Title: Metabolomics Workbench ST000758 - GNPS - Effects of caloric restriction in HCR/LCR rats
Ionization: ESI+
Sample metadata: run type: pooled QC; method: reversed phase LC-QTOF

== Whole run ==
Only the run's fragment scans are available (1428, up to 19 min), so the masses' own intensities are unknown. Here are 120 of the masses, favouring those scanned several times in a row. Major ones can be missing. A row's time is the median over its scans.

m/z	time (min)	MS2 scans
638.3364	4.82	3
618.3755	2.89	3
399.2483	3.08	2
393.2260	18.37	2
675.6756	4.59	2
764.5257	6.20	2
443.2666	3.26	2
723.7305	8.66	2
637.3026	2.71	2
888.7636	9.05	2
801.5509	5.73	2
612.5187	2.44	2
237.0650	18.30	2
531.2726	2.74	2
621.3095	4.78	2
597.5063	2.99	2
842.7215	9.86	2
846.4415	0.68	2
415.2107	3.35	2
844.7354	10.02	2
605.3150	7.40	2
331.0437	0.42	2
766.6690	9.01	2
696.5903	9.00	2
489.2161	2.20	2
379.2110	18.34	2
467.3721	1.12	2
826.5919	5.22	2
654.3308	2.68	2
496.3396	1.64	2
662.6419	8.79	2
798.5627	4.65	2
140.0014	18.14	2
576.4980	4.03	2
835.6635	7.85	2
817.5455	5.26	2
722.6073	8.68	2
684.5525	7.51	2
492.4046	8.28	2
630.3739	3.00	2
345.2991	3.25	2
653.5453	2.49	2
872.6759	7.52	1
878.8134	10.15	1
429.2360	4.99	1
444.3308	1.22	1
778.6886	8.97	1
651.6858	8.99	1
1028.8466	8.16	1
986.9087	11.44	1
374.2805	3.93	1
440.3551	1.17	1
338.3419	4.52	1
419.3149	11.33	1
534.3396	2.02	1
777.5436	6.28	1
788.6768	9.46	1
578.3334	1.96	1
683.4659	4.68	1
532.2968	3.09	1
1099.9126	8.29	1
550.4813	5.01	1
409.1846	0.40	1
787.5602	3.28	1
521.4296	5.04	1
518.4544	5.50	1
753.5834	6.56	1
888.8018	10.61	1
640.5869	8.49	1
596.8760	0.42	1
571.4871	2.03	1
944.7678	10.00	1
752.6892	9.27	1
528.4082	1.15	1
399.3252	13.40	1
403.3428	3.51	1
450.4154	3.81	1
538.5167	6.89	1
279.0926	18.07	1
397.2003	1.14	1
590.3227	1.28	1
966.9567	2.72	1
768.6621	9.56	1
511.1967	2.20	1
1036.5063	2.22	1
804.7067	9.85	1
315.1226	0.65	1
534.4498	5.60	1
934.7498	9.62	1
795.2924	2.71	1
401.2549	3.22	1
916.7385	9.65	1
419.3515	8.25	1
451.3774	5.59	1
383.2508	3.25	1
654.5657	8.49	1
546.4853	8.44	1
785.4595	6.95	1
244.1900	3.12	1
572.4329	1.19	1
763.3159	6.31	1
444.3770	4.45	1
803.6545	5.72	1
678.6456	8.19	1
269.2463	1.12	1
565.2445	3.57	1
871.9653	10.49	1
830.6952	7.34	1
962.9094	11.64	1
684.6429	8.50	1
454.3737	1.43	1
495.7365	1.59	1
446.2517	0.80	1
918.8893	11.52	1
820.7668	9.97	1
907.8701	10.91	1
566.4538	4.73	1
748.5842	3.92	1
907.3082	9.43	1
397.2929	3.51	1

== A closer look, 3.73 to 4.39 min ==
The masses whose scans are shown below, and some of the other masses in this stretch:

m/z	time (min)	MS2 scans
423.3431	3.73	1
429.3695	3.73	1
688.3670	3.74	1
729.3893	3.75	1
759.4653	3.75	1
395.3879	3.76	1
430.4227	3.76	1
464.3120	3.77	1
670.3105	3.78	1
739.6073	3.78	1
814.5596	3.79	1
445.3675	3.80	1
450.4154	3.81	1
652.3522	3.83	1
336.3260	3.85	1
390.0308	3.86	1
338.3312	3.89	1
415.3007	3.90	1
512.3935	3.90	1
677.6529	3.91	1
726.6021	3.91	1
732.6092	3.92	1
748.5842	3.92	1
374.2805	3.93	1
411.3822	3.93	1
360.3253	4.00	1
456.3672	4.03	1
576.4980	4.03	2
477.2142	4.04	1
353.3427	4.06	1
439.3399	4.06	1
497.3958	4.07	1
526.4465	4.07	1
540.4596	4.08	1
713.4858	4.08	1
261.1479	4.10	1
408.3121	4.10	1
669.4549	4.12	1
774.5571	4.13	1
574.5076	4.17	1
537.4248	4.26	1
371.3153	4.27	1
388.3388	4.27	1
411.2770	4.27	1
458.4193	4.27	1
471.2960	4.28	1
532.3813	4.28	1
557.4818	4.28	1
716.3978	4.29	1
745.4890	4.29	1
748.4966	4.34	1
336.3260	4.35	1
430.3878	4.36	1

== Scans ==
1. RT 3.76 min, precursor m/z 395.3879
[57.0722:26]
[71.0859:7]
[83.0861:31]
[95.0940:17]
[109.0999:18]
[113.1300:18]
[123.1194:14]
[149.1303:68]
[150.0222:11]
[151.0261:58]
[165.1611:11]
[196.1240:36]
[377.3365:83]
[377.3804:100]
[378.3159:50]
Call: Tentative composition C26H51O2+.

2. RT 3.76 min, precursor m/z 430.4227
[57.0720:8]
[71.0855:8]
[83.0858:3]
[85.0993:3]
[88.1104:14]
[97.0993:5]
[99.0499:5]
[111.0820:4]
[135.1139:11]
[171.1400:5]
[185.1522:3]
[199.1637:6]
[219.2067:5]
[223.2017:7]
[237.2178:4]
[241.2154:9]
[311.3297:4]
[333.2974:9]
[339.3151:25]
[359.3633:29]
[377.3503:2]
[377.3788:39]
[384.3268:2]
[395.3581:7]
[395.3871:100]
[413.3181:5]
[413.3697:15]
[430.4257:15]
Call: C26H56NO3+; most likely C26H52O3 as [M+NH4]+. No structure assigned. This scan alone may not settle the call. Confidence 0.72.
Fragment ions:
- 71.0855 = C5H11+
- 311.3297 = C21H43O+
- 377.3788 = C26H49O+
- 395.3871 = C26H51O2+
- 430.4257 = precursor
Ranked candidates for C26H52O3 [M+NH4]+:
- 16-hydroxyhexacosanoic acid, CCCCCCCCCCC(O)CCCCCCCCCCCCCCC(=O)O (3%)
- 17-hydroxyhexacosanoic acid, CCCCCCCCCC(O)CCCCCCCCCCCCCCCC(=O)O (3%)
- 15-hydroxyhexacosanoic acid, CCCCCCCCCCCC(O)CCCCCCCCCCCCCC(=O)O (3%)
- 14-hydroxyhexacosanoic acid, CCCCCCCCCCCCC(O)CCCCCCCCCCCCC(=O)O (3%)
- 20-hydroxyhexacosanoic acid, CCCCCCC(O)CCCCCCCCCCCCCCCCCCC(=O)O (3%)
- not listed (85%)

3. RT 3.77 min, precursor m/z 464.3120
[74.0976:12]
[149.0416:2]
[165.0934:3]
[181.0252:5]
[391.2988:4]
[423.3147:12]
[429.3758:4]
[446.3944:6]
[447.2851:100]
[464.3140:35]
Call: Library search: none. Formula candidates: C28H43NNaO3+, score 0.08. Mass differences fit NH3 to 447.2851. By mass alone: 74.0976 C4H12N+.

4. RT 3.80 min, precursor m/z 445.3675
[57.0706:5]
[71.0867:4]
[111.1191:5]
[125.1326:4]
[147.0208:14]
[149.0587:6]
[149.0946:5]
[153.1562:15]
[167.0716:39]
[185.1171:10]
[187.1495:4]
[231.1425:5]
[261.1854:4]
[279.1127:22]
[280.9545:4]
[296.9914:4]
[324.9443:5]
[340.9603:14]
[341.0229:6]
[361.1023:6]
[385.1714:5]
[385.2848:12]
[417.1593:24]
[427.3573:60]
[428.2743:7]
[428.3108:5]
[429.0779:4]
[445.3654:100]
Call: The ion is C29H49O3+.

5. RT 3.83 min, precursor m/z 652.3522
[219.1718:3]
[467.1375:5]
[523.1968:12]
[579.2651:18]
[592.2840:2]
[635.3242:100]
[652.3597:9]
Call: Tentative composition C34H56NO7P2+. Confidence 0.57.
Fragment ions:
- 467.1375 = C22H29O7P2+
- 579.2651 = C30H45O7P2+
- 635.3242 = C34H53O7P2+
- 652.3597 = precursor

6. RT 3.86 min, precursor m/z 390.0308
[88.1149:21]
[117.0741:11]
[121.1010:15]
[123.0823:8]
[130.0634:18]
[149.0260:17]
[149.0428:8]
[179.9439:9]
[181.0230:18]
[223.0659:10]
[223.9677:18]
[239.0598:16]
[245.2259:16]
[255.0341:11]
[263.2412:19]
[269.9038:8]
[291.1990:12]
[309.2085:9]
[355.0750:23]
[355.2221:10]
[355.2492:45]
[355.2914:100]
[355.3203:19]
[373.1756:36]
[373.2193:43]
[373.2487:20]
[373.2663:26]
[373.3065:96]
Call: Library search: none. No formula scored well. By mass alone: 121.1010 C9H13+.

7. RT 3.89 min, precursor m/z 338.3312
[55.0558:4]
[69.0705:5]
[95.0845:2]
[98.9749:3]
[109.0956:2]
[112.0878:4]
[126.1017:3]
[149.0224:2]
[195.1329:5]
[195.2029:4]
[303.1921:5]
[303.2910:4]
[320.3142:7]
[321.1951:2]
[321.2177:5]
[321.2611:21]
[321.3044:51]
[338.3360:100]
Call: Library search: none. No formula scored well. Mass differences fit NH3 to 321.3044. By mass alone: 69.0705 C5H9+.

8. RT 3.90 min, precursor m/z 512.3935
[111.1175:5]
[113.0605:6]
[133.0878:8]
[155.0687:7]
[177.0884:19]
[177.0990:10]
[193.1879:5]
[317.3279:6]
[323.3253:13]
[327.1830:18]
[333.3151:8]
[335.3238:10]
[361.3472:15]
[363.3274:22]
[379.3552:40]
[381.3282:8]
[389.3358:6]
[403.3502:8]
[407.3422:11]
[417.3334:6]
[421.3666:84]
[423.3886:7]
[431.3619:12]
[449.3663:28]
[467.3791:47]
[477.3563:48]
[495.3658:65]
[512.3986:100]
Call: C29H54NO6+; most likely C29H50O6 as [M+NH4]+. No structure assigned. Confidence 0.84.
Fragment ions:
- 111.1175 = C8H15+
- 113.0605 = C6H9O2+
- 333.3151 = C23H41O+
- 361.3472 = C25H45O+
- 363.3274 = C24H43O2+
- 379.3552 = C25H47O2+
- 407.3422 = C25H45NO3+•
- 421.3666 = C27H49O3+
- 477.3563 = C29H49O5+
- 495.3658 = C29H51O6+
- 512.3986 = precursor

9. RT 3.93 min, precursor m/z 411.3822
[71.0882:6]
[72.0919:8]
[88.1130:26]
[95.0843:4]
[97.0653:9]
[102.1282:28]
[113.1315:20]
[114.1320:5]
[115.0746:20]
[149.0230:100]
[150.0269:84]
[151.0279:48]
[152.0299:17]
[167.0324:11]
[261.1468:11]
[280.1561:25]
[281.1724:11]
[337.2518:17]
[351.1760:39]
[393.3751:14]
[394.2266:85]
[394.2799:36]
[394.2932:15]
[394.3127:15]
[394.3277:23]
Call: Tentative composition C26H51O3+.

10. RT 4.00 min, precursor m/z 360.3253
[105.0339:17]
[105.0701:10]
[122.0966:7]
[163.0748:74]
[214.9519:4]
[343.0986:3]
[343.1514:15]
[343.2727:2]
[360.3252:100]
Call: The ion is C24H42NO+.

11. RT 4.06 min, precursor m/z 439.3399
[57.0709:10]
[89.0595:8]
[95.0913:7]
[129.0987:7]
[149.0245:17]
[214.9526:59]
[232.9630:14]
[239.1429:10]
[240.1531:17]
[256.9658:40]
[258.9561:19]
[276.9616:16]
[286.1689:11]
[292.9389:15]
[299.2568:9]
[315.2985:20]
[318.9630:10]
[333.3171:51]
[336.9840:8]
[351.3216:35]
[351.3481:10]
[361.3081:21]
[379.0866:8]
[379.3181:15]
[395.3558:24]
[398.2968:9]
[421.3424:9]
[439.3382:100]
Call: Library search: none. No formula scored well. Mass differences fit C2H4O2 to 379.3181. By mass alone: 89.0595 C4H9O2+, 57.0709 C4H9+.

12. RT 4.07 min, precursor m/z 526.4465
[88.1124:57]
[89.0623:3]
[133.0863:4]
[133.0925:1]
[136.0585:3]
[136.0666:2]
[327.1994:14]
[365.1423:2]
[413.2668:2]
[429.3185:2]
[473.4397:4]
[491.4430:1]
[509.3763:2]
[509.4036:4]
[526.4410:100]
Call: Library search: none. Formula candidates: C31H60NO5+, score 0.17. By mass alone: 88.1124 C5H14N+.

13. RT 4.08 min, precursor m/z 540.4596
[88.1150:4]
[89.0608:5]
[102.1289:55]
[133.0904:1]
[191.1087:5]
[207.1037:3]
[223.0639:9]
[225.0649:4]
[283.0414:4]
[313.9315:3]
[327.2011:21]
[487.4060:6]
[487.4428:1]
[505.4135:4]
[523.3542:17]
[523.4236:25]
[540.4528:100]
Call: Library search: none. No formula scored well. By mass alone: 102.1289 C6H16N+, 89.0608 C4H9O2+.

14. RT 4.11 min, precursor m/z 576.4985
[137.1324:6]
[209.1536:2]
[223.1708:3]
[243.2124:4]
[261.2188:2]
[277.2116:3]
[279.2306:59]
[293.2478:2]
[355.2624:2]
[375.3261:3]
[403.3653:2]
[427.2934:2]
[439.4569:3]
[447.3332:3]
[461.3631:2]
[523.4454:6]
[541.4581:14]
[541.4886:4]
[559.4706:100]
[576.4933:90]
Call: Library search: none. Formula candidates: C36H66NO4+, score 0.89. If right, neutral C36H62O4, [M+NH4]+. Assuming C36H66NO4+: peaks explained: 559.4706 C36H63O4+, 279.2306 C18H31O2+, 243.2124 C18H27+, 137.1324 C10H17+.

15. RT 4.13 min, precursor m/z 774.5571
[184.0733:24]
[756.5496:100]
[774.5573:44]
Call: A weak lead: PC 34:2;O, C42H80NO9P, [M+H]+. This scan alone may not settle the call. Confidence 0.68.
Fragment ions:
- 184.0733 = C5H15NO4P+
- 756.5496 = C42H79NO8P+
- 774.5573 = precursor

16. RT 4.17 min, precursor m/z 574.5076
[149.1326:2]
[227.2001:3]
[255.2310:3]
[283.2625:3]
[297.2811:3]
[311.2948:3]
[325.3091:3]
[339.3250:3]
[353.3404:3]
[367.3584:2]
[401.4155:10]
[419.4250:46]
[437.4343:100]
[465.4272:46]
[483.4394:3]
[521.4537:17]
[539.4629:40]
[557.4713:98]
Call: C33H68NO6+; most likely C33H64O6 as [M+NH4]+. No structure assigned.

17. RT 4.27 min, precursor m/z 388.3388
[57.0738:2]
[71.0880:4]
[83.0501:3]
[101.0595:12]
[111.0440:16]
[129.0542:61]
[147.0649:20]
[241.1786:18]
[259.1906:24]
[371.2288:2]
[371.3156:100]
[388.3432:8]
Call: Likely Di(2-ethylhexyl) adipate, CCCCC(CC)COC(=O)CCCCC(=O)OCC(CC)CCCC (C22H42O4, [M+NH4]+). Confidence 0.85.
Fragment ions:
- 101.0595 = C5H9O2+
- 111.0440 = C6H7O2+
- 129.0542 = C6H9O3+
- 147.0649 = C6H11O4+
- 259.1906 = C14H27O4+ from *OC(=O)CCCCC(=O)OCC(CC)CCCC
- 371.3156 = C22H43O4+
- 388.3432 = precursor
Ranked candidates for C22H42O4 [M+NH4]+:
- Di(2-ethylhexyl) adipate, CCCCC(CC)COC(=O)CCCCC(=O)OCC(CC)CCCC (85%)
- Dioctyl adipate, CCCCCCCCOC(=O)CCCCC(=O)OCCCCCCCC (7%)
- not listed (8%)

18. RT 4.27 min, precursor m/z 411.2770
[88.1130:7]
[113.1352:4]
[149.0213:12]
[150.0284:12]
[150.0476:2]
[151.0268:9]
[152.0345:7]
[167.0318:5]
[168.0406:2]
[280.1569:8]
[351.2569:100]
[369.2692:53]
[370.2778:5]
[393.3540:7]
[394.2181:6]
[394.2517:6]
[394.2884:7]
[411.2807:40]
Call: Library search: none. No formula scored well. Mass differences fit C2H2O to 369.2692, C2H4O2 to 351.2569. By mass alone: 88.1130 C5H14N+.

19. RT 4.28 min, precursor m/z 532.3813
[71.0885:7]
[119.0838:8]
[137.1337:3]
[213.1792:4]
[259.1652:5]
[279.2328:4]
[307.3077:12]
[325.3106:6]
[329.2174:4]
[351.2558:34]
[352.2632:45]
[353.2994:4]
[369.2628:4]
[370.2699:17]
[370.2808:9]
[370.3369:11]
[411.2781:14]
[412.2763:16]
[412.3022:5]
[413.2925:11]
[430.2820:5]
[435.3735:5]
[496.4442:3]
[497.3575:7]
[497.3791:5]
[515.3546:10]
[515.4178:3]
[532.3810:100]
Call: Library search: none. No formula scored well. Mass differences fit NH3 to 515.3546. By mass alone: 137.1337 C10H17+.

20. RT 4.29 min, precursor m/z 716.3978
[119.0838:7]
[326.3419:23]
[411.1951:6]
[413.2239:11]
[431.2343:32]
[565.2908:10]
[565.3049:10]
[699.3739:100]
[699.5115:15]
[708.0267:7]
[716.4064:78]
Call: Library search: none. Formula candidates: C37H59NNaO11+, score 0.19. Mass differences fit NH3 to 699.3739.

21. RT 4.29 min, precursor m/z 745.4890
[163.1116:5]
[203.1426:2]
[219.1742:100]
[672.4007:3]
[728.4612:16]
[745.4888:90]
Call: [M+NH4]+ of C44H61N3O6; best candidate, uncertain: CC(C)(C)c1cc(Cn2c(=O)n(Cc3cc(C(C)(C)C)c(O)c(C(C)(C)C)c3)c(=O)n(Cc3cc(C(C)(C)C)c(O)c(C(C)(C)C)c3)c2=O)ccc1O. Confidence 0.67.
Fragment ions:
- 163.1116 = C11H15O+
- 219.1742 = C15H23O+
- 728.4612 = C44H62N3O6+
- 745.4888 = precursor
Ranked candidates for C44H61N3O6 [M+NH4]+:
- CC(C)(C)c1cc(Cn2c(=O)n(Cc3cc(C(C)(C)C)c(O)c(C(C)(C)C)c3)c(=O)n(Cc3cc(C(C)(C)C)c(O)c(C(C)(C)C)c3)c2=O)ccc1O (67%)
- not listed (33%)

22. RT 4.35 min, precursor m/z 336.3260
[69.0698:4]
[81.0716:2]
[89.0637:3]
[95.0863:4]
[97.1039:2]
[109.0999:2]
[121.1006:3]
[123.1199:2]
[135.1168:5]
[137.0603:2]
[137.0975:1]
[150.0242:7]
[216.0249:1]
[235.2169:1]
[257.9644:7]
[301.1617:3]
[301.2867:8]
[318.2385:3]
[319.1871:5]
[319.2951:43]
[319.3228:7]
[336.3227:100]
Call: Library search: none. No formula scored well. By mass alone: 135.1168 C10H15+, 95.0863 C7H11+, 69.0698 C5H9+.

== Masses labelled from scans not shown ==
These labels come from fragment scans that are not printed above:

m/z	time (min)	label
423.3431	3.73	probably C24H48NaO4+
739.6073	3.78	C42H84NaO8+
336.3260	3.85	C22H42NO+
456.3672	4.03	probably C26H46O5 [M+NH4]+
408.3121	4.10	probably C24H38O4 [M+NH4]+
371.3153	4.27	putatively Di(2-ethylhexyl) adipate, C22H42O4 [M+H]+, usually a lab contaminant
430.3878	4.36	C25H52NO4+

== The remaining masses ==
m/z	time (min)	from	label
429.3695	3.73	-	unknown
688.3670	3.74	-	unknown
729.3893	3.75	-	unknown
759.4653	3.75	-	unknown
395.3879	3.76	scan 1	tentatively C26H51O2+
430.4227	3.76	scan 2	probably C26H52O3 [M+NH4]+
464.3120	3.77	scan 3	unknown
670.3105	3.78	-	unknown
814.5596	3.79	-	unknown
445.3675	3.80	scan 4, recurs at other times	probably C29H49O3+ (perhaps background, or a peak's tail)
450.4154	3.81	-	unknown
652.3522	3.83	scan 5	tentatively C34H56NO7P2+
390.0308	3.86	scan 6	unknown
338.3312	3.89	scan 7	unknown
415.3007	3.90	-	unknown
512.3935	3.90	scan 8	probably C29H50O6 [M+NH4]+
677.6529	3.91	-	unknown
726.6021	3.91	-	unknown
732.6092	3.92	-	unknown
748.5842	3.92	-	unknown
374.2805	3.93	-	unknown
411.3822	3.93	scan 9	tentatively C26H51O3+
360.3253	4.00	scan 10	probably C24H42NO+
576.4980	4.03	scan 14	unknown
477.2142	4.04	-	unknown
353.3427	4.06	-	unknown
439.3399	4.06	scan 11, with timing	probably [M+H]+ of the molecule that gives 456.3672 (C26H46O5)
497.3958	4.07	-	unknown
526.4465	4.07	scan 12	unknown
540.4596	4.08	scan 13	unknown
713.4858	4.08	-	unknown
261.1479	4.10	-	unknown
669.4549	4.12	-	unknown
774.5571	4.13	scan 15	tentatively PC 34:2;O, C42H80NO9P [M+H]+
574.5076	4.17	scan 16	probably C33H64O6 [M+NH4]+
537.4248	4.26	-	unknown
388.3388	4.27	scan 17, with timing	probably [M+NH4]+ of the molecule that gives 371.3153 (putatively Di(2-ethylhexyl) adipate), usually a lab contaminant
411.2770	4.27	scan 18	unknown
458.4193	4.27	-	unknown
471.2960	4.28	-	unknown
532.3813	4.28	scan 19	unknown
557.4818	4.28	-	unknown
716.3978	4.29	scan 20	unknown
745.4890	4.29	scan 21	tentatively CC(C)(C)c1cc(Cn2c(=O)n(Cc3cc(C(C)(C)C)c(O)c(C(C)(C)C)c3)c(=O)n(Cc3cc(C(C)(C)C)c(O)c(C(C)(C)C)c3)c2=O)ccc1O, C44H61N3O6 [M+NH4]+, usually a lab contaminant
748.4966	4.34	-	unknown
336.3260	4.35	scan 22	unknown

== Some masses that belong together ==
- At 4.03 min, 2 masses probably come from one molecule, C26H46O5: 456.3672 [M+NH4]+ and 439.3399 [M+H]+.
- At 4.27 min, 2 masses probably come from one molecule, putatively Di(2-ethylhexyl) adipate (C22H42O4), usually a lab contaminant: 371.3153 [M+H]+ and 388.3388 [M+NH4]+.